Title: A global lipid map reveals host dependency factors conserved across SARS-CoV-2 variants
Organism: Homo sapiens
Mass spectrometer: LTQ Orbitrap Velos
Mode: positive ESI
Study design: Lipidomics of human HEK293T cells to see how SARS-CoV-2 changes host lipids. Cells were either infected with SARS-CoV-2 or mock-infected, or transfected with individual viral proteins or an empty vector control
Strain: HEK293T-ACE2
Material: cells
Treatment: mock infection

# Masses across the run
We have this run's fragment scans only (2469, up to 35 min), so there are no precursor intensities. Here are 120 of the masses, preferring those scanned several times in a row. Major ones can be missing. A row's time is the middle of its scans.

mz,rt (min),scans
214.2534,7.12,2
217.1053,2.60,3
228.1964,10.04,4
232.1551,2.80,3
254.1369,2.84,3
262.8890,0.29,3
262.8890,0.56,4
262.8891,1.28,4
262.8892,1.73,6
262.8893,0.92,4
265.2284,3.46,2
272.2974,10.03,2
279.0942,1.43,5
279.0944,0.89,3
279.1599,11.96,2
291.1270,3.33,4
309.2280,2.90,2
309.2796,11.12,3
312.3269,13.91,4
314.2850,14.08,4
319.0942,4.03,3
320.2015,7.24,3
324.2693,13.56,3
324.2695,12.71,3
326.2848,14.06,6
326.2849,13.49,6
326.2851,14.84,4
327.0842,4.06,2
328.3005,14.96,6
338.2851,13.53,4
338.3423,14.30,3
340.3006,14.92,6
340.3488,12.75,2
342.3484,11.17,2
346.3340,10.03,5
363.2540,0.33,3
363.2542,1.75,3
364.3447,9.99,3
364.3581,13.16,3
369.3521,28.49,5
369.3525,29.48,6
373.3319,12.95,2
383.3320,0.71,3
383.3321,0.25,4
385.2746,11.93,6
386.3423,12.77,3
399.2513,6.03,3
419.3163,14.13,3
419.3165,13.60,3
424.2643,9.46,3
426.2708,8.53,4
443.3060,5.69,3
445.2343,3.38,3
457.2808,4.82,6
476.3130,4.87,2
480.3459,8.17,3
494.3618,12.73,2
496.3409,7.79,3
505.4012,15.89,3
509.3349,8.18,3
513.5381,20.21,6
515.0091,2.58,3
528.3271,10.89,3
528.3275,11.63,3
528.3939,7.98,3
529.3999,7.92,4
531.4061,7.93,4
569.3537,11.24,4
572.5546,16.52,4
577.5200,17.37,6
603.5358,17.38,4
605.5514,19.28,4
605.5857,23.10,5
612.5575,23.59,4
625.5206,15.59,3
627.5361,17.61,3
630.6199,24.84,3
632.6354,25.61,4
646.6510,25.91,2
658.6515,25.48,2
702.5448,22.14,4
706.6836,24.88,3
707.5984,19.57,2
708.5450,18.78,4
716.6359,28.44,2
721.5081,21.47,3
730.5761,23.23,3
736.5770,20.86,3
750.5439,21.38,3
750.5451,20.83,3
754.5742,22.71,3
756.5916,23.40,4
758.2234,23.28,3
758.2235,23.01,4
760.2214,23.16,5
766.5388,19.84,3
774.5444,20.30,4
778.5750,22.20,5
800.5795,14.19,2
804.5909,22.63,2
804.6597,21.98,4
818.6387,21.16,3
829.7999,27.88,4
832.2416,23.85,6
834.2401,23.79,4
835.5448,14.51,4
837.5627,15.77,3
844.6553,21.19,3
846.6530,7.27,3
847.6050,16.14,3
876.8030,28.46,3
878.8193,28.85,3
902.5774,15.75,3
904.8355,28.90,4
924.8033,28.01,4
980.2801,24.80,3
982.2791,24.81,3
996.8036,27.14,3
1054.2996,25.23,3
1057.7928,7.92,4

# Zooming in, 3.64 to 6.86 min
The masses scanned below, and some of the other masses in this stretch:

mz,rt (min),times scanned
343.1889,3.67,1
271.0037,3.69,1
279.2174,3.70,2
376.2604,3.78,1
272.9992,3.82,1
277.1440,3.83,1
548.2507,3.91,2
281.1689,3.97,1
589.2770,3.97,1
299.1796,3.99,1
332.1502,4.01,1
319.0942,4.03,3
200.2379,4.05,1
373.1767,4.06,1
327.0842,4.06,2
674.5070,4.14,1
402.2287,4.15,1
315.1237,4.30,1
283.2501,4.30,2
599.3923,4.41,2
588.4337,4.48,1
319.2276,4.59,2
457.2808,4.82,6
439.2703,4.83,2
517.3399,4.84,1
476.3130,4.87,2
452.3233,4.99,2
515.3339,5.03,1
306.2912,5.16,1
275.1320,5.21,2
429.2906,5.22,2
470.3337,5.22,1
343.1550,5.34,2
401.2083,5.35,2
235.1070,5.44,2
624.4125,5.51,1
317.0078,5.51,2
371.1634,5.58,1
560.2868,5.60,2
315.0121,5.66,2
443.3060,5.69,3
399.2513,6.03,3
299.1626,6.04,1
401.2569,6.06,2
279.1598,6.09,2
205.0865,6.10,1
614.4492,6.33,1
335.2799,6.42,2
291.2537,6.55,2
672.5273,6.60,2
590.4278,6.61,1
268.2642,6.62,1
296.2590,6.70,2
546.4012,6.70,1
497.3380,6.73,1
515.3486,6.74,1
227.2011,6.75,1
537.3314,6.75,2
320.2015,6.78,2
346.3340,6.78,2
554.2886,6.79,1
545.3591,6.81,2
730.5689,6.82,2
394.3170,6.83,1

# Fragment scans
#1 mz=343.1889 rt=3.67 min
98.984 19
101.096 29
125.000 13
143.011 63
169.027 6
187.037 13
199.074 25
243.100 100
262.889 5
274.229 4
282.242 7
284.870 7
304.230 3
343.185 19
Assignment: [M+H]+ of C14H31O7P; best candidate, uncertain: bis(2-butoxyethyl) 2-hydroxyethyl phosphate, CCCCOCCOP(=O)(OCCO)OCCOCCCC. Class: Organic phosphoric acids and derivatives.
Candidates for C14H31O7P [M+H]+, with the chance of each:
- bis(2-butoxyethyl) 2-hydroxyethyl phosphate, CCCCOCCOP(=O)(OCCO)OCCOCCCC (60%)
- CCCCOCCOCCOP(=O)(O)OCCOCCCC (in silico) (5%)
- other (35%)
Assigned peaks:
- 343.185 C14H32O7P+ precursor
- 243.100 C8H20O6P+
- 199.074 C6H16O5P+
- 187.037 C4H12O6P+
- 169.027 C4H10O5P+
- 143.011 C2H8O5P+
- 125.000 C2H6O4P+
- 101.096 C6H13O+
- 98.984 H4O4P+

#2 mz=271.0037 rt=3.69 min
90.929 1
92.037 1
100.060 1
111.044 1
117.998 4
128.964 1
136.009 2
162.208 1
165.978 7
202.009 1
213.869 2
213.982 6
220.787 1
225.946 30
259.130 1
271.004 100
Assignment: Likely inorganic or metal-containing ion.

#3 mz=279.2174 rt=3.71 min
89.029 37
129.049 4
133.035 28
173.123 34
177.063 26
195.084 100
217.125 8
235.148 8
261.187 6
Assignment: The ion is C14H31O5+. This scan alone may not settle the call. Much of the strong signal is not assigned to this ion.

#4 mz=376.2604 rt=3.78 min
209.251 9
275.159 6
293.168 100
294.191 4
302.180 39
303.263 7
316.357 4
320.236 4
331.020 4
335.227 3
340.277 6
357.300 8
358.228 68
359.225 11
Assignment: Ion formula probably C21H34N3O3+. This scan alone may not settle the call. Much of the strong signal is not assigned to this ion.

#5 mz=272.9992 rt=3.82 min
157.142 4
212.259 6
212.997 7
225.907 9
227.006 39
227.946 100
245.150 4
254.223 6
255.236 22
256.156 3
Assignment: Likely inorganic or metal-containing ion. This scan alone may not settle the call.

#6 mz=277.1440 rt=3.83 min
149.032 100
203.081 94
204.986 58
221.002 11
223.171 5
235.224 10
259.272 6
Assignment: The ion is C16H21O4+. This scan alone may not settle the call. Much of the strong signal is not assigned to this ion.

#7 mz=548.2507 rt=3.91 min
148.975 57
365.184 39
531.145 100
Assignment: The ion is C28H38NO10+. This scan alone may not settle the call. Much of the strong signal is not assigned to this ion.

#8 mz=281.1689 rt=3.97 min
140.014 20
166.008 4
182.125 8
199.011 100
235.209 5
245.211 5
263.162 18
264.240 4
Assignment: Ion formula probably C15H25N2OS+. This scan alone may not settle the call. Much of the strong signal is not assigned to this ion.

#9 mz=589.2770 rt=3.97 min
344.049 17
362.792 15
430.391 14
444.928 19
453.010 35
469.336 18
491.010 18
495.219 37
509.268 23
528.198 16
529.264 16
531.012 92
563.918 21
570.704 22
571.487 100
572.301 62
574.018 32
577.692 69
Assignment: The ion is C30H41N2O10+. This ion alone may not settle the call. Much of the strong signal is not assigned to this ion.

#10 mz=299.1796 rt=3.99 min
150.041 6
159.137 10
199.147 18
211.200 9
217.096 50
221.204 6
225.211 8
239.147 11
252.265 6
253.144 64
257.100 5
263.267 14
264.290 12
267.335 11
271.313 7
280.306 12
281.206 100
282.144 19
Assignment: Ion formula probably C15H27N2O2S+. This ion alone may not settle the call. Much of the strong signal is not assigned to this ion.

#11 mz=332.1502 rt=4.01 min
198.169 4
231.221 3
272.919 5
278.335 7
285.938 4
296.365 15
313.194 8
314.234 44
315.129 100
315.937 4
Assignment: Ion formula probably C18H22NO5+. Much of the strong signal is not assigned to this ion.

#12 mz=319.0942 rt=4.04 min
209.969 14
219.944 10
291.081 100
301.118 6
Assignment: Ion formula probably C16H19N2OS2+. This scan alone may not settle the call. Much of the strong signal is not assigned to this ion.

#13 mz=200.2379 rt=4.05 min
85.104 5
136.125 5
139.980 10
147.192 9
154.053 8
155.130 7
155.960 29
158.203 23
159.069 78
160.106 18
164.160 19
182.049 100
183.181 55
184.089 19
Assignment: Ion formula probably C13H30N+. Much of the strong signal is not assigned to this ion.

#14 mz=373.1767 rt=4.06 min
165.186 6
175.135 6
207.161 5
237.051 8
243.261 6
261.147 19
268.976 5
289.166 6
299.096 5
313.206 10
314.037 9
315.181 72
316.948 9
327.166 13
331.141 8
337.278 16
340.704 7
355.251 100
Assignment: Ion formula probably C20H25N2O5+. Much of the strong signal is not assigned to this ion.

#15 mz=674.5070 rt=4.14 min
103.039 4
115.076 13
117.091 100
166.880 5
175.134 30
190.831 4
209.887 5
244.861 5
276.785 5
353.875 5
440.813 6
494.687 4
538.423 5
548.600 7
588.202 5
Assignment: [M+NH4]+ of C33H68O12; best candidate, uncertain: PPG (11), CC(O)COC(C)COC(C)COC(C)COC(C)COC(C)COC(C)COC(C)COC(C)COC(C)COC(C)CO. Class: Organooxygen compounds.
Candidates for C33H68O12 [M+NH4]+, with the chance of each:
- PPG (11), CC(O)COC(C)COC(C)COC(C)COC(C)COC(C)COC(C)COC(C)COC(C)COC(C)COC(C)CO (67%)
- other (33%)
Assigned peaks:
- 175.134 C9H19O3+
- 117.091 C6H13O2+
- 115.076 C6H11O2+
- 103.039 C4H7O3+

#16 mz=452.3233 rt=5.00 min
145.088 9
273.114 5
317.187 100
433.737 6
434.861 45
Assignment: The ion is C22H46NO8+. This scan alone may not settle the call. Much of the strong signal is not assigned to this ion.

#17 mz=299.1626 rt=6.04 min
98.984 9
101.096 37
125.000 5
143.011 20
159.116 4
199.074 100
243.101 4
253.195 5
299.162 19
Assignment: [M+H]+ of C12H27O6P; best candidate, uncertain: Bis(2-butoxyethyl) hydrogen phosphate, CCCCOCCOP(=O)(O)OCCOCCCC. Class: Organic phosphoric acids and derivatives.
Candidates for C12H27O6P [M+H]+, with the chance of each:
- Bis(2-butoxyethyl) hydrogen phosphate, CCCCOCCOP(=O)(O)OCCOCCCC (52%)
- bis(1-butoxyethyl) hydrogen phosphate, CCCCOC(C)OP(=O)(O)OC(C)OCCCC (3%)
- other (45%)
Assigned peaks:
- 299.162 C12H28O6P+ precursor
- 199.074 C6H16O5P+
- 159.116 C12H15+
- 143.011 C2H8O5P+
- 125.000 C2H6O4P+
- 101.096 C6H13O+
- 98.984 H4O4P+

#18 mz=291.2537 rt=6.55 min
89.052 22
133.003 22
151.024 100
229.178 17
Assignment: The ion is C16H35O4+. This scan alone may not settle the call. Much of the strong signal is not assigned to this ion.

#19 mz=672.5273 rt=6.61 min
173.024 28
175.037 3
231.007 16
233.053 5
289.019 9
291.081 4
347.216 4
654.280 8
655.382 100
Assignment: The ion is C34H74NO11+. This scan alone may not settle the call. Much of the strong signal is not assigned to this ion.

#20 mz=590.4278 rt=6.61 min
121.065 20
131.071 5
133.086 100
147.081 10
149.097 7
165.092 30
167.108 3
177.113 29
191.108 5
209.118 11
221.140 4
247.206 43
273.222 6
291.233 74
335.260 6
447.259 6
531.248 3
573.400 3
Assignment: [M+NH4]+ of C31H56O9; a weak lead is CCCCCCCCCc1ccc(OCCOCCOCCOCCOCCOCCOCCOCCO)cc1 or something close to it. Class: Phenol ethers.
Candidates for C31H56O9 [M+NH4]+, with the chance of each:
- CCCCCCCCCc1ccc(OCCOCCOCCOCCOCCOCCOCCOCCO)cc1 (40%)
- CCCCCCC(C)(C)c1ccc(OCCOCCOCCOCCOCCOCCOCCOCCO)cc1 (8%)
- CCCCC(CCCC)c1ccc(OCCOCCOCCOCCOCCOCCOCCOCCO)cc1 (4%)
- CCC(C)CCC(CC)c1ccc(OCCOCCOCCOCCOCCOCCOCCOCCO)cc1 (4%)
- other (44%)
Assigned peaks:
- 447.259 C22H39O9+
- 291.233 C19H31O2+
- 273.222 C19H29O+
- 247.206 C17H27O+
- 209.118 C12H17O3+
- 191.108 C12H15O2+
- 165.092 C10H13O2+
- 149.097 C10H13O+
- 147.081 C10H11O+
- 131.071 C6H11O3+
- 121.065 C8H9O+

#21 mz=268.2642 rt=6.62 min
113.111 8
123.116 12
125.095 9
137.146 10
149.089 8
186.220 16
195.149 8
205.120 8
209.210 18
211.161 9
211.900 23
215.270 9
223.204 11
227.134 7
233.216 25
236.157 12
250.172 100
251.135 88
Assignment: Ion formula probably C17H34NO+. This scan alone may not settle the call. Much of the strong signal is not assigned to this ion.

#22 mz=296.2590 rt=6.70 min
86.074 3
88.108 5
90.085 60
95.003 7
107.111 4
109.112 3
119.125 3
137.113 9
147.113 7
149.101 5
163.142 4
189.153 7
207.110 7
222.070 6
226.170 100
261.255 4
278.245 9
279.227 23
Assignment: Ion formula probably C18H34NO2+. Much of the strong signal is not assigned to this ion.

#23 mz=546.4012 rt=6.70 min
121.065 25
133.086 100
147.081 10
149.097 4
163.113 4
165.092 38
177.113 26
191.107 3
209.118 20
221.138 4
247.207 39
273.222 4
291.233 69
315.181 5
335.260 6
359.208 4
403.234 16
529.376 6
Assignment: [M+NH4]+ of C29H52O8; a weak lead is CCCCCCCCCc1ccc(OCCOCCOCCOCCOCCOCCOCCO)cc1 or something close to it.
Candidates for C29H52O8 [M+NH4]+, with the chance of each:
- CCCCCCCCCc1ccc(OCCOCCOCCOCCOCCOCCOCCO)cc1 (21%)
- CCCCCCC(C)(C)c1ccc(OCCOCCOCCOCCOCCOCCOCCO)cc1 (17%)
- other (62%)
Assigned peaks:
- 529.376 C29H53O8+ (loss of NH3)
- 403.234 C20H35O8+
- 359.208 C18H31O7+
- 315.181 C16H27O6+
- 291.233 C19H31O2+
- 247.207 C17H27O+
- 209.118 C12H17O3+
- 165.092 C10H13O2+
- 163.113 C11H15O+
- 149.097 C10H13O+
- 147.081 C10H11O+
- 121.065 C8H9O+

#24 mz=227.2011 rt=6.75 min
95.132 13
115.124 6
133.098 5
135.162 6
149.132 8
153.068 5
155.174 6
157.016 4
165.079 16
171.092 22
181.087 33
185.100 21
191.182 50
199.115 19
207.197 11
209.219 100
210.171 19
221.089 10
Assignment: Ion formula probably C14H27O2+. This scan alone may not settle the call. Much of the strong signal is not assigned to this ion.

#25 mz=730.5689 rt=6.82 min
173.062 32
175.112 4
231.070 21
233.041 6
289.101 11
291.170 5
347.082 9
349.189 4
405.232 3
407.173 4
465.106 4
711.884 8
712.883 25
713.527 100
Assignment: Ion formula probably C37H80NO12+. This scan alone may not settle the call.

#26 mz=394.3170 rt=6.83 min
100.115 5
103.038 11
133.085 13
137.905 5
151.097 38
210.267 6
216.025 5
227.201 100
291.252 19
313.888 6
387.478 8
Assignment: The ion is C20H44NO6+.

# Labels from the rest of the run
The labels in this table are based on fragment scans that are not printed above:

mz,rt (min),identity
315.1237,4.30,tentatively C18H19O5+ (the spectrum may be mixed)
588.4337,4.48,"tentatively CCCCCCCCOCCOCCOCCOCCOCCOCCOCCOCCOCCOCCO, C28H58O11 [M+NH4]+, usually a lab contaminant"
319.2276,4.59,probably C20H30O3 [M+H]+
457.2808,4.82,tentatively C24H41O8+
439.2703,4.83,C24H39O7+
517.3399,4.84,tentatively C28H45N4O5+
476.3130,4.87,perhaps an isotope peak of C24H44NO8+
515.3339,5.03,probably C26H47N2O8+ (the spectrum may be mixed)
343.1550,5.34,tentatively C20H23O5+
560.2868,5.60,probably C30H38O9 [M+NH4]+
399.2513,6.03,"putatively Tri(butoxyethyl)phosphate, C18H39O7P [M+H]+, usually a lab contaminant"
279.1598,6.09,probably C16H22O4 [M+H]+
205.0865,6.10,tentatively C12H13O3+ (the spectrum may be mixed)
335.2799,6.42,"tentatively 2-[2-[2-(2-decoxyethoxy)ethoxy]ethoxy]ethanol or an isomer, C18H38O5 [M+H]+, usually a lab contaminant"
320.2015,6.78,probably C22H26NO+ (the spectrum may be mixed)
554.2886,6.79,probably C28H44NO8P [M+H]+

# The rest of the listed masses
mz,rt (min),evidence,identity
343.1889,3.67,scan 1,"tentatively bis(2-butoxyethyl) 2-hydroxyethyl phosphate, C14H31O7P [M+H]+, usually a lab contaminant"
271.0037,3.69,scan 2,probably an inorganic or metal-containing ion
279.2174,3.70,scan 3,probably C14H31O5+ (the spectrum may be mixed)
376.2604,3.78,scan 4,tentatively C21H34N3O3+ (the spectrum may be mixed)
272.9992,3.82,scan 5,probably an inorganic or metal-containing ion
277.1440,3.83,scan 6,probably C16H21O4+ (the spectrum may be mixed)
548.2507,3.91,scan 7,probably C28H38NO10+ (the spectrum may be mixed)
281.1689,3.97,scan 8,tentatively C15H25N2OS+ (the spectrum may be mixed)
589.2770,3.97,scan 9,probably C30H41N2O10+ (the spectrum may be mixed)
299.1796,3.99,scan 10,tentatively C15H27N2O2S+ (the spectrum may be mixed)
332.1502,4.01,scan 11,tentatively C18H22NO5+ (the spectrum may be mixed)
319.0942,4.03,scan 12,tentatively C16H19N2OS2+ (the spectrum may be mixed)
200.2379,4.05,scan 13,tentatively C13H30N+ (the spectrum may be mixed)
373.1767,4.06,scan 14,tentatively C20H25N2O5+ (the spectrum may be mixed)
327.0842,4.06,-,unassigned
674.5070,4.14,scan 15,"tentatively PPG (11), C33H68O12 [M+NH4]+, usually a lab contaminant"
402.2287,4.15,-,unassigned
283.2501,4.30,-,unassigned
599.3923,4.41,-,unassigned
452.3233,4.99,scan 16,probably C22H46NO8+ (the spectrum may be mixed)
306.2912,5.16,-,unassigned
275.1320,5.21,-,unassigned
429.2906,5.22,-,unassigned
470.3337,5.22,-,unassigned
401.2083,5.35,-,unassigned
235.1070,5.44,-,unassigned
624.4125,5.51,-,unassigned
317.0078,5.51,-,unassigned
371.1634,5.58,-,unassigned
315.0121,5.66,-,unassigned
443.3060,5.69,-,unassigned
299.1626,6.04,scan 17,"tentatively Bis(2-butoxyethyl) hydrogen phosphate, C12H27O6P [M+H]+, usually a lab contaminant"
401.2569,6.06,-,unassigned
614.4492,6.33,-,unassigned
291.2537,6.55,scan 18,probably C16H35O4+ (the spectrum may be mixed)
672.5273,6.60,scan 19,probably C34H74NO11+ (the spectrum may be mixed)
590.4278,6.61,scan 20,"tentatively CCCCCCCCCc1ccc(OCCOCCOCCOCCOCCOCCOCCOCCO)cc1 or an isomer, C31H56O9 [M+NH4]+, usually a lab contaminant"
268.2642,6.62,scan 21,tentatively C17H34NO+ (the spectrum may be mixed)
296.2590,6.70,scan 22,tentatively C18H34NO2+ (the spectrum may be mixed)
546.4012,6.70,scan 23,"tentatively CCCCCCCCCc1ccc(OCCOCCOCCOCCOCCOCCOCCO)cc1 or an isomer, C29H52O8 [M+NH4]+, usually a lab contaminant"
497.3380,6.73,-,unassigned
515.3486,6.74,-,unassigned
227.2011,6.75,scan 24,tentatively C14H27O2+ (the spectrum may be mixed)
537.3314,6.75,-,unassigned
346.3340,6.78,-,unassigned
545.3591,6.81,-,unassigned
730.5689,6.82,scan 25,tentatively C37H80NO12+
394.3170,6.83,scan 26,probably C20H44NO6+